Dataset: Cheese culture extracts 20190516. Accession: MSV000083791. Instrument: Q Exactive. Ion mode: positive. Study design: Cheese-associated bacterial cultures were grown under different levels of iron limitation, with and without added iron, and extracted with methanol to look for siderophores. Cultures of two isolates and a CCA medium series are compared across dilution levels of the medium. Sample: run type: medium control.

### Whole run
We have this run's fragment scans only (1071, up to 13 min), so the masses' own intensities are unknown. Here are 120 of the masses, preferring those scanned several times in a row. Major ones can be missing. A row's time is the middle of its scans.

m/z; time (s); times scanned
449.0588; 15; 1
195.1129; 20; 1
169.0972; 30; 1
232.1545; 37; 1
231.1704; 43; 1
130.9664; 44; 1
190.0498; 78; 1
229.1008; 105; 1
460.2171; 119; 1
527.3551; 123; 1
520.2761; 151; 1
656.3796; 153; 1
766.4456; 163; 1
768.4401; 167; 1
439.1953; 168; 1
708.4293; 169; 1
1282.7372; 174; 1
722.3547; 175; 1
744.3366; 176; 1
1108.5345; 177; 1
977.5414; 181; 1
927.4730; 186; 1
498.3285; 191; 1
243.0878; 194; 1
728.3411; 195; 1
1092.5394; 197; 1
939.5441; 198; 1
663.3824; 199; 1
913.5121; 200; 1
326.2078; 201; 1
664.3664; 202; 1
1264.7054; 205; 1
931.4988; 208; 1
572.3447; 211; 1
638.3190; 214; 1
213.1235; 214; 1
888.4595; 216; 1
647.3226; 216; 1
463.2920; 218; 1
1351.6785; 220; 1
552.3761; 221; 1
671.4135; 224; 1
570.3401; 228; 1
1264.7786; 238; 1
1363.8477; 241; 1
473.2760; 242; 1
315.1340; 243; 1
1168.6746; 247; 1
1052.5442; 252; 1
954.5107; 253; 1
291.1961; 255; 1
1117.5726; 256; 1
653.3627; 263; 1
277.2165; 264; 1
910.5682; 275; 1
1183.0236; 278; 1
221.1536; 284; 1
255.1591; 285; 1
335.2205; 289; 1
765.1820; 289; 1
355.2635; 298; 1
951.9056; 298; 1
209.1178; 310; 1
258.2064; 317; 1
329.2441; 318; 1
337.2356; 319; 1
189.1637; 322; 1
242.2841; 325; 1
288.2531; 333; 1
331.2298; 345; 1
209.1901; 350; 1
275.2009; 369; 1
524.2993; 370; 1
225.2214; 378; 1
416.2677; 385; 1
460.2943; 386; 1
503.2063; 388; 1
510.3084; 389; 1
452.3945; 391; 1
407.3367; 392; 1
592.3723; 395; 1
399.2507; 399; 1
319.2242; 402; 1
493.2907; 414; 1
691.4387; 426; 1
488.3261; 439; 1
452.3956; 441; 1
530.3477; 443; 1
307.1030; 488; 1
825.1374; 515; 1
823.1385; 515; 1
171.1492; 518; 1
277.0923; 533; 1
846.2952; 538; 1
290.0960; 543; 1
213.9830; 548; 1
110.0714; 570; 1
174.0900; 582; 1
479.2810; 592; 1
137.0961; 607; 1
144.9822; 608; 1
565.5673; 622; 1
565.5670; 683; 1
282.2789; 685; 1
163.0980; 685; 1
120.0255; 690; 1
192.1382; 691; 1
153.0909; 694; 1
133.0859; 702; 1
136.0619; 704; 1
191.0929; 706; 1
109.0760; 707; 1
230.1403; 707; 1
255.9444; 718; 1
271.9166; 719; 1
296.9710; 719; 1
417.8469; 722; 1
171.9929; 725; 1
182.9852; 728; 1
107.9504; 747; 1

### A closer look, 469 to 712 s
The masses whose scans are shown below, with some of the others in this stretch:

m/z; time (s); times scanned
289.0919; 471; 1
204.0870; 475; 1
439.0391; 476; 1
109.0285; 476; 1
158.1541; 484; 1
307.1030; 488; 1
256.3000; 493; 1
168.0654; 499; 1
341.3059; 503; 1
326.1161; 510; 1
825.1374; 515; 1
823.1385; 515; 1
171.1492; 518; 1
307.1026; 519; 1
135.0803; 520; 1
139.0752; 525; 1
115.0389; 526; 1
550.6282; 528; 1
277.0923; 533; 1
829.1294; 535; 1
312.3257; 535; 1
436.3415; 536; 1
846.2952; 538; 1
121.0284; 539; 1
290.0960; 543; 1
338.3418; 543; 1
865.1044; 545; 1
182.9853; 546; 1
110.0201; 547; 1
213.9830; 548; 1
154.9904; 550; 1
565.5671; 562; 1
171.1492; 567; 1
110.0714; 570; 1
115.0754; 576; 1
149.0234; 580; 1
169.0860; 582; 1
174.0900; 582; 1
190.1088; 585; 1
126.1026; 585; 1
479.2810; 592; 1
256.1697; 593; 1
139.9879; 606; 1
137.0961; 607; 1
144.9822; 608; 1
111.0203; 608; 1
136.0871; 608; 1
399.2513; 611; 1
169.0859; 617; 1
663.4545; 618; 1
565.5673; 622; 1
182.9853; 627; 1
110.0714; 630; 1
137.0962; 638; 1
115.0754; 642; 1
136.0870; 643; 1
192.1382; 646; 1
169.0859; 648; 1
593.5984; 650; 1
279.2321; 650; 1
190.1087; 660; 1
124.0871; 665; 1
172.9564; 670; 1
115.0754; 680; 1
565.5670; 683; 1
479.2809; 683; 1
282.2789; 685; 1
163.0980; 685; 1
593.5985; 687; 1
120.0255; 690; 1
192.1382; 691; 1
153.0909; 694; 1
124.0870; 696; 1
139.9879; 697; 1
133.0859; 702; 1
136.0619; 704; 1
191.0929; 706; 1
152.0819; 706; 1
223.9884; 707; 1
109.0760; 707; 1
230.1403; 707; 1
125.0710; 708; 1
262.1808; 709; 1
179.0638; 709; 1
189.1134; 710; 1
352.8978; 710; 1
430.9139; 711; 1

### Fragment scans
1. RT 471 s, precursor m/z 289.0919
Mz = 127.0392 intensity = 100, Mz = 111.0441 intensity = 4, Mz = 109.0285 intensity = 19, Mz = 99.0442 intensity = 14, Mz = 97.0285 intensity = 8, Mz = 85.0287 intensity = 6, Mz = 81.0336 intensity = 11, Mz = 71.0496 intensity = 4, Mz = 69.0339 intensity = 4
Composition C12H17O8+; not identified further.
Peaks:
  69.0339 = C4H5O+
  81.0336 = C5H5O+
  85.0287 = C4H5O2+
  97.0285 = C5H5O2+
  99.0442 = C5H7O2+
  109.0285 = C6H5O2+
  127.0392 = C6H7O3+

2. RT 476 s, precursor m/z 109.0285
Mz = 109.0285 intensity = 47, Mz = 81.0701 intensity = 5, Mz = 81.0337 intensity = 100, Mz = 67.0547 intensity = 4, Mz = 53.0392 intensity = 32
Composition C6H5O2+; not identified further.
Peaks:
  53.0392 = C4H5+
  81.0337 = C5H5O+
  109.0285 = precursor

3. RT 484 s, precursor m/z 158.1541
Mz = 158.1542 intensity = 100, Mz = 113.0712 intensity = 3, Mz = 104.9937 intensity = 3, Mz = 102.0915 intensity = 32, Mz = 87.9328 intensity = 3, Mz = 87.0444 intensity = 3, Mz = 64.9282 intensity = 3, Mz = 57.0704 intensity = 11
C9H20NO+; most likely C9H19NO as [M+H]+. No structure assigned.
Peaks:
  57.0704 = C4H9+
  102.0915 = C5H12NO+
  158.1542 = precursor
Chance of each structure for C9H19NO [M+H]+:
  0.28 N,N-dibutylformamide, CCCCN(C=O)CCCC
  0.06 N-tert-butyl-2,2-dimethylpropanamide, CC(C)(C)NC(=O)C(C)(C)C
  0.66 something else

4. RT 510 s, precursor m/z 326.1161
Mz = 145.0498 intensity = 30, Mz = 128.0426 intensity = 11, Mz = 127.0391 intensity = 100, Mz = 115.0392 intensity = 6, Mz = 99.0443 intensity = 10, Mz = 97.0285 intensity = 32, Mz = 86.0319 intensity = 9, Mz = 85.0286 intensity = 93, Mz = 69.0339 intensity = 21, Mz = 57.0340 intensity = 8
By mass alone: 145.0498 C6H9O4+, 127.0391 C6H7O3+, 115.0392 C5H7O3+, 99.0443 C5H7O2+, 97.0285 C5H5O2+, 85.0286 C4H5O2+, 69.0339 C4H5O+, 57.0340 C3H5O+. No formula scored well. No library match.

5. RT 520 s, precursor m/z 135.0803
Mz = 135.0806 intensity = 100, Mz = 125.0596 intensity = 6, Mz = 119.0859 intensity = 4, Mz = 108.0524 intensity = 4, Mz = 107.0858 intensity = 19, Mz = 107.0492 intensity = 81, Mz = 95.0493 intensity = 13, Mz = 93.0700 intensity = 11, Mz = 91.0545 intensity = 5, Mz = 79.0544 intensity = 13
Composition C9H11O+; not identified further. Class: Phenol ethers.
Peaks:
  79.0544 = C6H7+
  91.0545 = C7H7+
  93.0700 = C7H9+
  95.0493 = C6H7O+
  107.0492 = C7H7O+
  107.0858 = C8H11+
  135.0806 = precursor

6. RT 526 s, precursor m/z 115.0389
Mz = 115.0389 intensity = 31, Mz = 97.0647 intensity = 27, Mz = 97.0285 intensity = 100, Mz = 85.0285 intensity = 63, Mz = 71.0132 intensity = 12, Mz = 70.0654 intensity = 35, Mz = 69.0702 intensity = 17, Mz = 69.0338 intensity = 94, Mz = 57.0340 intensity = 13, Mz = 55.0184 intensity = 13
Neutral losses: H2O to 97.0285, CH2O to 85.0285, CH2O2 to 69.0338, C2H4O2 to 55.0184. By mass alone: 97.0285 C5H5O2+, 85.0285 C4H5O2+, 71.0132 C3H3O2+, 69.0338 C4H5O+, 57.0340 C3H5O+, 55.0184 C3H3O+. No formula scored well. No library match.

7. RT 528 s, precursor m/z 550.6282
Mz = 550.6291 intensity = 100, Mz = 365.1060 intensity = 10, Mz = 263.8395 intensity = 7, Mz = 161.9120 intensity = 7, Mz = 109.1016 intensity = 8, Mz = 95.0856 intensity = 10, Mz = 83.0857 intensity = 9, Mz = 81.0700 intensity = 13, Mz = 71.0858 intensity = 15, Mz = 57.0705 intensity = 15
Tentative composition C38H80N+.

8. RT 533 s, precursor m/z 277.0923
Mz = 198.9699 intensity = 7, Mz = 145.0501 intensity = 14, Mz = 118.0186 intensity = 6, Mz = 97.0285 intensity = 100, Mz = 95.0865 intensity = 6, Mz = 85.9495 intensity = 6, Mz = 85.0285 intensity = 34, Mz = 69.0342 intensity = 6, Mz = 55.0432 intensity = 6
Tentative composition C11H17O8+.
Peaks:
  69.0342 = C4H5O+
  85.0285 = C4H5O2+
  95.0865 = C7H11+
  97.0285 = C5H5O2+
  145.0501 = C6H9O4+

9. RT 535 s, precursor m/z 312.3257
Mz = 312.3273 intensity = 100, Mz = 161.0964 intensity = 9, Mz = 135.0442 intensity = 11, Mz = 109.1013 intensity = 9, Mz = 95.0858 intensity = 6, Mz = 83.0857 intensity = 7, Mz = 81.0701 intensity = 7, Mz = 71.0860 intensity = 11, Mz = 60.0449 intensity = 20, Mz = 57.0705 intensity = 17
Tentative composition C20H42NO+.
Peaks:
  57.0705 = C4H9+
  60.0449 = C2H6NO+
  71.0860 = C5H11+
  81.0701 = C6H9+
  83.0857 = C6H11+
  95.0858 = C7H11+
  109.1013 = C8H13+
  312.3273 = precursor

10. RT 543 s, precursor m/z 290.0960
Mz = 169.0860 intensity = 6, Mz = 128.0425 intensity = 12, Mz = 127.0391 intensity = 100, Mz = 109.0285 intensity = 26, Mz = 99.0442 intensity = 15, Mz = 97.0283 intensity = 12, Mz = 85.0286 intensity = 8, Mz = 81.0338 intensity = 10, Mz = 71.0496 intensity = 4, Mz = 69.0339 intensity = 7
By mass alone: 109.0285 C6H5O2+, 99.0442 C5H7O2+, 97.0283 C5H5O2+, 85.0286 C4H5O2+, 81.0338 C5H5O+, 69.0339 C4H5O+. No formula scored well. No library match.

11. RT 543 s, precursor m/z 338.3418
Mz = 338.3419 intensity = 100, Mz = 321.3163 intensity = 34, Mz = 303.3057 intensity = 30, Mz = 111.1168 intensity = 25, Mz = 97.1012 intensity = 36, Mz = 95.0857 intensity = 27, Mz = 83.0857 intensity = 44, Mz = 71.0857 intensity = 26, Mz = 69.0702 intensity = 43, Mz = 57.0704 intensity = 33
FA 22:1 amide, C22H43NO, [M+H]+ (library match).
Peaks:
  57.0704 = C4H9+
  69.0702 = C5H9+
  71.0857 = C5H11+
  83.0857 = C6H11+
  95.0857 = C7H11+
  97.1012 = C7H13+
  111.1168 = C8H15+
  303.3057 = C22H39+
  321.3163 = C22H41O+
  338.3419 = precursor

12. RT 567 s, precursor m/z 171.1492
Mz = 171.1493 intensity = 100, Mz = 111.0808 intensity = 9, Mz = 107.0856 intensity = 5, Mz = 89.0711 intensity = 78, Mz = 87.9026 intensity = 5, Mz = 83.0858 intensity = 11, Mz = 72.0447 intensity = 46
C9H19N2O+; most likely C9H18N2O as [M+H]+. No structure assigned.
Peaks:
  72.0447 = C3H6NO+
  83.0858 = C6H11+
  89.0711 = C3H9N2O+
  107.0856 = C8H11+
  111.0808 = C7H11O+
  171.1493 = precursor
Chance of each structure for C9H18N2O [M+H]+:
  0.14 3-Cyclohexyl-1,1-dimethylurea, CN(C)C(=O)NC1CCCCC1
  0.86 something else

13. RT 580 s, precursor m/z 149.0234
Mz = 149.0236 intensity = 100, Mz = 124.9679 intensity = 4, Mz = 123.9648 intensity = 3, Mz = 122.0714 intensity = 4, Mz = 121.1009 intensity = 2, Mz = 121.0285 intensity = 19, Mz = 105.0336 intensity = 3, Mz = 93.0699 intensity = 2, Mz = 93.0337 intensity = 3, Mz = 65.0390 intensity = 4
Composition C8H5O3+; not identified further.
Peaks:
  65.0390 = C5H5+
  93.0337 = C6H5O+
  105.0336 = C7H5O+
  121.0285 = C7H5O2+
  149.0236 = precursor

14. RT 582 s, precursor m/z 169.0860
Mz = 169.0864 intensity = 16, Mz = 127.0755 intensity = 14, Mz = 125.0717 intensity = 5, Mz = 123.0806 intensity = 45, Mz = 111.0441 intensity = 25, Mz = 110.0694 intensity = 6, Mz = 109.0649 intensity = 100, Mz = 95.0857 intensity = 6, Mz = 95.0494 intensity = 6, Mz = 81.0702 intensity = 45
C9H13O3+; most likely C9H12O3 as [M+H]+. No structure assigned.
Peaks:
  81.0702 = C6H9+
  95.0494 = C6H7O+
  95.0857 = C7H11+
  109.0649 = C7H9O+
  111.0441 = C6H7O2+
  123.0806 = C8H11O+
  127.0755 = C7H11O2+
  169.0864 = precursor
Chance of each structure for C9H12O3 [M+H]+:
  0.09 3-methyl-2-(3-oxobutyl)-2H-furan-5-one, CC(=O)CCC1OC(=O)C=C1C
  0.05 3,5-dimethyl-5-(2-oxopropyl)furan-2-one, CC(=O)CC1(C)C=C(C)C(=O)O1
  0.04 CC(=O)CCC1=C(C)COC1=O (in silico)
  0.82 something else

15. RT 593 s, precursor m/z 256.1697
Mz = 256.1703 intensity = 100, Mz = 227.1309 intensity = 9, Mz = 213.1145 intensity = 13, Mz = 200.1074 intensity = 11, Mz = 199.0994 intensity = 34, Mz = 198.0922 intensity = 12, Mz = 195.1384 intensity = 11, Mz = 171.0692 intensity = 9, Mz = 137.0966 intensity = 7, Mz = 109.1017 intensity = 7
Composition C17H22NO+; not identified further.
Peaks:
  109.1017 = C8H13+
  137.0966 = C9H13O+
  198.0922 = C13H12NO+
  199.0994 = C13H13NO+•
  200.1074 = C13H14NO+
  213.1145 = C14H15NO+•
  227.1309 = C15H17NO+•
  256.1703 = precursor

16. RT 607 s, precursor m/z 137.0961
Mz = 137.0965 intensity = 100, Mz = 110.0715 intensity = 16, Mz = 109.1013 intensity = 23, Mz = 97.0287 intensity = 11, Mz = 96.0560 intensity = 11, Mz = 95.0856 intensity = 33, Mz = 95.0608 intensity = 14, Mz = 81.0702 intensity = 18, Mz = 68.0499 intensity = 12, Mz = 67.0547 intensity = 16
Composition C9H13O+; not identified further.
Peaks:
  67.0547 = C5H7+
  81.0702 = C6H9+
  95.0856 = C7H11+
  109.1013 = C8H13+
  137.0965 = precursor
Chance of each structure for C9H12O [M+H]+:
  0.10 4,4-dimethylcyclohexa-1,5-diene-1-carbaldehyde, CC1(C)C=CC(C=O)=CC1
  0.04 5,5-dimethylcyclohexa-1,3-diene-1-carbaldehyde, CC1(C)C=CC=C(C=O)C1
  0.86 something else

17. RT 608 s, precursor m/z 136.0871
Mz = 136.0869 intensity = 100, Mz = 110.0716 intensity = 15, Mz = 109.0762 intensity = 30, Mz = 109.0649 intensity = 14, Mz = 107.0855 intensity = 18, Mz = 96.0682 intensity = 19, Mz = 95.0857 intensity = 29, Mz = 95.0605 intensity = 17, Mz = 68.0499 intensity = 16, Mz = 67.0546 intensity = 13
Composition C7H10N3+; not identified further.
Peaks:
  67.0546 = C5H7+
  68.0499 = C4H6N+
  95.0605 = C5H7N2+
  109.0762 = C6H9N2+
  110.0716 = C5H8N3+
  136.0869 = precursor

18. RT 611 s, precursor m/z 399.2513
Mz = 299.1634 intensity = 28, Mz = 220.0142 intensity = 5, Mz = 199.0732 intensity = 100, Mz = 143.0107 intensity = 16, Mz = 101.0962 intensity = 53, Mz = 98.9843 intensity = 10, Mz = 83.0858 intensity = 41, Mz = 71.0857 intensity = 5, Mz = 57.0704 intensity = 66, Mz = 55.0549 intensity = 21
Tri(butoxyethyl)phosphate, CCCCOCCOP(=O)(OCCOCCCC)OCCOCCCC or a close isomer (C18H39O7P, [M+H]+). Class: Organic phosphoric acids and derivatives.
Peaks:
  55.0549 = C4H7+
  57.0704 = C4H9+
  71.0857 = C5H11+
  83.0858 = C6H11+
  98.9843 = H4O4P+
  101.0962 = C6H13O+
  143.0107 = C2H8O5P+
  199.0732 = C6H16O5P+
Chance of each structure for C18H39O7P [M+H]+:
  0.48 Tri(butoxyethyl)phosphate, CCCCOCCOP(=O)(OCCOCCCC)OCCOCCCC
  0.52 something else

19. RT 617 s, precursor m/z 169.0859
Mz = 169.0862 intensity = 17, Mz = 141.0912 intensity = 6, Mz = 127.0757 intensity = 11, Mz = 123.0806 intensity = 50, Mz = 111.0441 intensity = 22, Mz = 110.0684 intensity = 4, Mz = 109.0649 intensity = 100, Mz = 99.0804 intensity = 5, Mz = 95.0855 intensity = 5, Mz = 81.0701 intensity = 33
C9H13O3+; most likely C9H12O3 as [M+H]+. No structure assigned.
Peaks:
  81.0701 = C6H9+
  95.0855 = C7H11+
  99.0804 = C6H11O+
  109.0649 = C7H9O+
  111.0441 = C6H7O2+
  123.0806 = C8H11O+
  127.0757 = C7H11O2+
  141.0912 = C8H13O2+
  169.0862 = precursor
Chance of each structure for C9H12O3 [M+H]+:
  0.40 3-methyl-2-(3-oxobutyl)-2H-furan-5-one, CC(=O)CCC1OC(=O)C=C1C
  0.10 3,5-dimethyl-5-(2-oxopropyl)furan-2-one, CC(=O)CC1(C)C=C(C)C(=O)O1
  0.05 CC(=O)CCC1=C(C)COC1=O (in silico)
  0.45 something else

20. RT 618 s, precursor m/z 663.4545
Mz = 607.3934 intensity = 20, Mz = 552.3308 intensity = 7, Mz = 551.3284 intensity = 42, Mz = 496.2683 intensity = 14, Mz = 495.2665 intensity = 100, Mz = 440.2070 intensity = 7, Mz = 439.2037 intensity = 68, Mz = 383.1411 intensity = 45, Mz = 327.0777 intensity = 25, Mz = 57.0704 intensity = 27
Tentative: Tris(2,4-di-tert-butylphenyl)phosphate (C42H63O4P, [M+H]+), CC(C)(C)c1ccc(OP(=O)(Oc2ccc(C(C)(C)C)cc2C(C)(C)C)Oc2ccc(C(C)(C)C)cc2C(C)(C)C)c(C(C)(C)C)c1, or a close isomer.
Peaks:
  327.0777 = C18H16O4P+
  383.1411 = C22H24O4P+
  439.2037 = C26H32O4P+
  495.2665 = C30H40O4P+
  551.3284 = C34H48O4P+
  607.3934 = C38H56O4P+

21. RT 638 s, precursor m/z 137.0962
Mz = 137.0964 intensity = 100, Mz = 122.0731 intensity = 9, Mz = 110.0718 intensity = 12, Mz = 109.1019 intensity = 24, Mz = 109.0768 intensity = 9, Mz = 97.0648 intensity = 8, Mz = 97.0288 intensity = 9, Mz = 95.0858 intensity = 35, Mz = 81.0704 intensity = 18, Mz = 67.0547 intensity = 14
Composition C9H13O+; not identified further.
Peaks:
  67.0547 = C5H7+
  81.0704 = C6H9+
  95.0858 = C7H11+
  97.0648 = C6H9O+
  109.1019 = C8H13+
  122.0731 = C8H10O+•
  137.0964 = precursor

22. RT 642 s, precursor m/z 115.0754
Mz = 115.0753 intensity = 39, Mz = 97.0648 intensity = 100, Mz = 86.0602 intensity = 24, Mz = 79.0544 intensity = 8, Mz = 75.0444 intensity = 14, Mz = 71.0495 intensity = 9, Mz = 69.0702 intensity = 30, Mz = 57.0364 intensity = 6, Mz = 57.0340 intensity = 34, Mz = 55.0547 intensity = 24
C6H11O2+; most likely C6H10O2 as [M+H]+. No structure assigned.
Peaks:
  55.0547 = C4H7+
  57.0340 = C3H5O+
  69.0702 = C5H9+
  71.0495 = C4H7O+
  75.0444 = C3H7O2+
  79.0544 = C6H7+
  97.0648 = C6H9O+
  115.0753 = precursor
Chance of each structure for C6H10O2 [M+H]+:
  0.19 Hexane-2,5-dione, CC(=O)CCC(C)=O
  0.08 4-hydroxyhex-4-en-2-one, CC=C(O)CC(C)=O
  0.04 1-prop-1-en-2-yloxypropan-2-one, C=C(C)OCC(C)=O
  0.69 something else

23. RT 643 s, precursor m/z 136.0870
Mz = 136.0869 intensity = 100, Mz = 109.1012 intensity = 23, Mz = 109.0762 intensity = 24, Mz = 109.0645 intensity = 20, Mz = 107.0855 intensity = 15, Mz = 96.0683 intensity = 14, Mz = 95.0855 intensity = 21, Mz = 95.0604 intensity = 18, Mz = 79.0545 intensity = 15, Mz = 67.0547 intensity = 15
Composition C7H10N3+; not identified further.
Peaks:
  67.0547 = C5H7+
  79.0545 = C6H7+
  95.0604 = C5H7N2+
  109.0645 = C5H7N3+•
  109.0762 = C6H9N2+
  136.0869 = precursor

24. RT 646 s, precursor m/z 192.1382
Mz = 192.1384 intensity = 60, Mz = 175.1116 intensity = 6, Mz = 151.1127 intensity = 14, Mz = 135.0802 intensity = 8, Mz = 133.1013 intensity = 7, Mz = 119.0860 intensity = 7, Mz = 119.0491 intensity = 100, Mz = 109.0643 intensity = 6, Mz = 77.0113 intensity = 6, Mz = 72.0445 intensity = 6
Composition C12H18NO+; not identified further.
Peaks:
  72.0445 = C3H6NO+
  109.0643 = C7H9O+
  119.0491 = C8H7O+
  119.0860 = C9H11+
  133.1013 = C10H13+
  135.0802 = C9H11O+
  151.1127 = C10H15O+
  175.1116 = C12H15O+
  192.1384 = precursor

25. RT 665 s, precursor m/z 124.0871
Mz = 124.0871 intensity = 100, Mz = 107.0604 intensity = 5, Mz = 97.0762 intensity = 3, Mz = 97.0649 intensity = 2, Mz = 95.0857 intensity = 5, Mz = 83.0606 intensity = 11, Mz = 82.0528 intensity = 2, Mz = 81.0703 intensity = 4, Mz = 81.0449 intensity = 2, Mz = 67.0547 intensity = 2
Composition C6H10N3+; not identified further.
Peaks:
  67.0547 = C5H7+
  81.0449 = C4H5N2+
  83.0606 = C4H7N2+
  97.0762 = C5H9N2+
  107.0604 = C6H7N2+
  124.0871 = precursor

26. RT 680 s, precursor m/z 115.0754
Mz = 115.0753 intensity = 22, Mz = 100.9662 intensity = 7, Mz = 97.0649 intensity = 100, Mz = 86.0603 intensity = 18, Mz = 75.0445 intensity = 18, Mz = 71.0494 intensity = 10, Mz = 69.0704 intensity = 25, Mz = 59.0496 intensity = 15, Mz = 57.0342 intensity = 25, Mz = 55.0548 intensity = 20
C6H11O2+; most likely C6H10O2 as [M+H]+. No structure assigned.
Peaks:
  55.0548 = C4H7+
  57.0342 = C3H5O+
  59.0496 = C3H7O+
  69.0704 = C5H9+
  71.0494 = C4H7O+
  75.0445 = C3H7O2+
  97.0649 = C6H9O+
  115.0753 = precursor
Chance of each structure for C6H10O2 [M+H]+:
  0.19 Hexane-2,5-dione, CC(=O)CCC(C)=O
  0.08 4-hydroxyhex-4-en-2-one, CC=C(O)CC(C)=O
  0.04 1-prop-1-en-2-yloxypropan-2-one, C=C(C)OCC(C)=O
  0.69 something else

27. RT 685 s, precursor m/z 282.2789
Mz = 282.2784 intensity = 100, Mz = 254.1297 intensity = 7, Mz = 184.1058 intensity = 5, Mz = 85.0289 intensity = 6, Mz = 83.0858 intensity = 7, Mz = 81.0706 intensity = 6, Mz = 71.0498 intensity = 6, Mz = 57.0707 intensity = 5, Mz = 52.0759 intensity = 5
Composition C18H36NO+; not identified further. Possibly formed in the source.
Peaks:
  57.0707 = C4H9+
  71.0498 = C4H7O+
  81.0706 = C6H9+
  83.0858 = C6H11+
  282.2784 = precursor

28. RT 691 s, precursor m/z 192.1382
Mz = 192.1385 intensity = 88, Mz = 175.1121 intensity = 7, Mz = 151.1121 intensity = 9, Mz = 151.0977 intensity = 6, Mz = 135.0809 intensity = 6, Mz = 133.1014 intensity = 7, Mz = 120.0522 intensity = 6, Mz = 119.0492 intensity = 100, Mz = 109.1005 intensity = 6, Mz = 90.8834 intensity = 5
Composition C12H18NO+; not identified further.
Peaks:
  109.1005 = C8H13+
  119.0492 = C8H7O+
  133.1014 = C10H13+
  135.0809 = C9H11O+
  151.1121 = C10H15O+
  175.1121 = C12H15O+
  192.1385 = precursor

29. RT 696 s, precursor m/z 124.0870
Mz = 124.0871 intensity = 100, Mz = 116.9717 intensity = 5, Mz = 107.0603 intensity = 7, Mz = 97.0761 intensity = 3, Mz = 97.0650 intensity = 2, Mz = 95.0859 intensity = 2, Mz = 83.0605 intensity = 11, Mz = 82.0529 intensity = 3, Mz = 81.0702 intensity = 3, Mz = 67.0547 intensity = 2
Composition C6H10N3+; not identified further.
Peaks:
  67.0547 = C5H7+
  83.0605 = C4H7N2+
  97.0761 = C5H9N2+
  107.0603 = C6H7N2+
  124.0871 = precursor

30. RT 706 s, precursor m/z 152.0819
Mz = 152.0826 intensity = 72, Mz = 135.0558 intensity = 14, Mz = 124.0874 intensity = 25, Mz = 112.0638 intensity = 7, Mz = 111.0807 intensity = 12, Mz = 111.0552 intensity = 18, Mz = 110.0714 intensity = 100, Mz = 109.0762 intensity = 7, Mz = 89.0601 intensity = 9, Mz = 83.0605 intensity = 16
Composition C7H10N3O+; not identified further.
Peaks:
  83.0605 = C4H7N2+
  109.0762 = C6H9N2+
  110.0714 = C5H8N3+
  111.0552 = C5H7N2O+
  124.0874 = C6H10N3+
  135.0558 = C7H7N2O+
  152.0826 = precursor

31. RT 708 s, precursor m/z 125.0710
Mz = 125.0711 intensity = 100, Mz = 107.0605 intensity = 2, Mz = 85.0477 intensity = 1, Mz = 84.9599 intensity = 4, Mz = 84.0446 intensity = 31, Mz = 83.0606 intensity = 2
Composition C6H9N2O+; not identified further.
Peaks:
  83.0606 = C4H7N2+
  84.0446 = C4H6NO+
  107.0605 = C6H7N2+
  125.0711 = precursor

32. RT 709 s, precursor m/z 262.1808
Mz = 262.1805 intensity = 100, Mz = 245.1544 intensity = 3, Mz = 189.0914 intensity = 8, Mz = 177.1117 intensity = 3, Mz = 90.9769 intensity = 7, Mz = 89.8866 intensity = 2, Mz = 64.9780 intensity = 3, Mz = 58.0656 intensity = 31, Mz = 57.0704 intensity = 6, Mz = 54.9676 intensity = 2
Composition C16H24NO2+; not identified further.
Peaks:
  57.0704 = C4H9+
  58.0656 = C3H8N+
  189.0914 = C12H13O2+
  245.1544 = C16H21O2+
  262.1805 = precursor

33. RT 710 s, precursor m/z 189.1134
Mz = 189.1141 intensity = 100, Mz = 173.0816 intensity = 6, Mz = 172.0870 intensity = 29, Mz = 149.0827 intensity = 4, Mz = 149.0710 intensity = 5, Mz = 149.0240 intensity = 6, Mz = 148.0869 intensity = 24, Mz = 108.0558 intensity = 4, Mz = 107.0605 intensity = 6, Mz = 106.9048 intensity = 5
Composition C10H13N4+; not identified further.
Peaks:
  107.0605 = C6H7N2+
  108.0558 = C5H6N3+
  148.0869 = C8H10N3+
  149.0827 = C7H9N4+
  172.0870 = C10H10N3+
  173.0816 = C9H9N4+
  189.1141 = precursor

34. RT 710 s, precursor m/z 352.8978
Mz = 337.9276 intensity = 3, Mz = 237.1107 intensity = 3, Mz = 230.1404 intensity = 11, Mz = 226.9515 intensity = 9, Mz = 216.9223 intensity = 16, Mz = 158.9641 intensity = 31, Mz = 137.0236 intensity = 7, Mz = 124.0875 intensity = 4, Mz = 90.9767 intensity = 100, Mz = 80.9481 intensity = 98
Reads as inorganic or metal-containing ion.

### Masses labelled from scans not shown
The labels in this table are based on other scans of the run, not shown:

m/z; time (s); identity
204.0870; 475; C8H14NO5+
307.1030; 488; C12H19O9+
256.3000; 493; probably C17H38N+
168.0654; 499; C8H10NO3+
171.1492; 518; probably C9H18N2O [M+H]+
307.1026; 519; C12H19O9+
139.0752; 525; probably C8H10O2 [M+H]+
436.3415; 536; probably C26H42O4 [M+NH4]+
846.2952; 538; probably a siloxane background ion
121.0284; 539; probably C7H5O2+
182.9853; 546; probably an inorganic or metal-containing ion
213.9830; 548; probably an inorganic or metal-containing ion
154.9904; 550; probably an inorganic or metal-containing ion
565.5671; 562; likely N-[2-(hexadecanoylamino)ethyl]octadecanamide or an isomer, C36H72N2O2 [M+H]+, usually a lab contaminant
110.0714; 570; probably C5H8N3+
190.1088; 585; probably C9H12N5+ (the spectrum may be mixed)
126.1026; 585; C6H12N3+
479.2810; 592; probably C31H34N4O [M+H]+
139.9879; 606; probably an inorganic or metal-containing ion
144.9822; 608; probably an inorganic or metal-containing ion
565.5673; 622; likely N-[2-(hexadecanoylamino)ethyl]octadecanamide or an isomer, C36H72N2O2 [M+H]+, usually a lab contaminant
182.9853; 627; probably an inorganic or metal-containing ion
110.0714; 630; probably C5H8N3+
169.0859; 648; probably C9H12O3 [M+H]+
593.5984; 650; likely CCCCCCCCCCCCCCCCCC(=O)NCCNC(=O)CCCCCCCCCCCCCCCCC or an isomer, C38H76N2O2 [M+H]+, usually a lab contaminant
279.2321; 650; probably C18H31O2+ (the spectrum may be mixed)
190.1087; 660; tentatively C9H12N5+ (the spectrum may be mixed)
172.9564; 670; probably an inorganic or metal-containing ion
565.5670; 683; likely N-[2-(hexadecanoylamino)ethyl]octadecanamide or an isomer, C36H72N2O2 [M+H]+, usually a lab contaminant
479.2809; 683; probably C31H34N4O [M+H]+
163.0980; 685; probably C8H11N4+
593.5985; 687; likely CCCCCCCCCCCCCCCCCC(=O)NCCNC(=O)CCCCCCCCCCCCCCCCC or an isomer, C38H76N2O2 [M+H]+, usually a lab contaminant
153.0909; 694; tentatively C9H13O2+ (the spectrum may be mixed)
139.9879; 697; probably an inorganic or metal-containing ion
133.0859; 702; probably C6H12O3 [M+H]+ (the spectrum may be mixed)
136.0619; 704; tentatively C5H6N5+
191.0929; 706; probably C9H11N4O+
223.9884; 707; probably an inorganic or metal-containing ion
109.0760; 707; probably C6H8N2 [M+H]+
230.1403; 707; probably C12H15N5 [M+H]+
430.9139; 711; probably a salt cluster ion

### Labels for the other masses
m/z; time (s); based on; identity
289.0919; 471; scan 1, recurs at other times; C12H17O8+ (perhaps background, or a peak's tail)
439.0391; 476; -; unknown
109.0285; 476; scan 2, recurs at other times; C6H5O2+ (perhaps background, or a peak's tail)
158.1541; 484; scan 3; probably C9H19NO [M+H]+
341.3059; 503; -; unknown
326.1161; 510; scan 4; unknown
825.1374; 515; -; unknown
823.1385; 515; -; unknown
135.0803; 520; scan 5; C9H11O+
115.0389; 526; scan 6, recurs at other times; unknown (perhaps background, or a peak's tail)
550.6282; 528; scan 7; tentatively C38H80N+
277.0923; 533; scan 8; tentatively C11H17O8+
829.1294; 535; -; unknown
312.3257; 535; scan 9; tentatively C20H42NO+
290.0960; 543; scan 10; unknown
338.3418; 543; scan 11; putatively FA 22:1 amide, C22H43NO [M+H]+, usually a lab contaminant
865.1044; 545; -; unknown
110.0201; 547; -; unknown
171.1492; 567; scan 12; probably C9H18N2O [M+H]+
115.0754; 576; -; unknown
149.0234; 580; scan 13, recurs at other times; C8H5O3+ (perhaps background, or a peak's tail)
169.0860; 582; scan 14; probably C9H12O3 [M+H]+
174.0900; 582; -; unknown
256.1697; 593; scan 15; C17H22NO+
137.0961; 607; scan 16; C9H13O+
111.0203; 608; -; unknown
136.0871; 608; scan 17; C7H10N3+
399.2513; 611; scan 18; Tri(butoxyethyl)phosphate or an isomer, C18H39O7P [M+H]+, usually a lab contaminant
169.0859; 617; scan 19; probably C9H12O3 [M+H]+
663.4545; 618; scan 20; tentatively Tris(2,4-di-tert-butylphenyl)phosphate or an isomer, C42H63O4P [M+H]+, usually a lab contaminant
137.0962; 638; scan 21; C9H13O+
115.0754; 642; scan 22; probably C6H10O2 [M+H]+
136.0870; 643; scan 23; C7H10N3+
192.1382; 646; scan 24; C12H18NO+
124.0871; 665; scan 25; C6H10N3+
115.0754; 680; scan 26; probably C6H10O2 [M+H]+
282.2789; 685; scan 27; C18H36NO+
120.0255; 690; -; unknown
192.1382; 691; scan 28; C12H18NO+
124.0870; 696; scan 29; C6H10N3+
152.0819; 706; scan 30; C7H10N3O+
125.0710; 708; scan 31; C6H9N2O+
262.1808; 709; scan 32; C16H24NO2+
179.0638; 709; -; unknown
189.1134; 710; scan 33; C10H13N4+
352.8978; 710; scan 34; probably an inorganic or metal-containing ion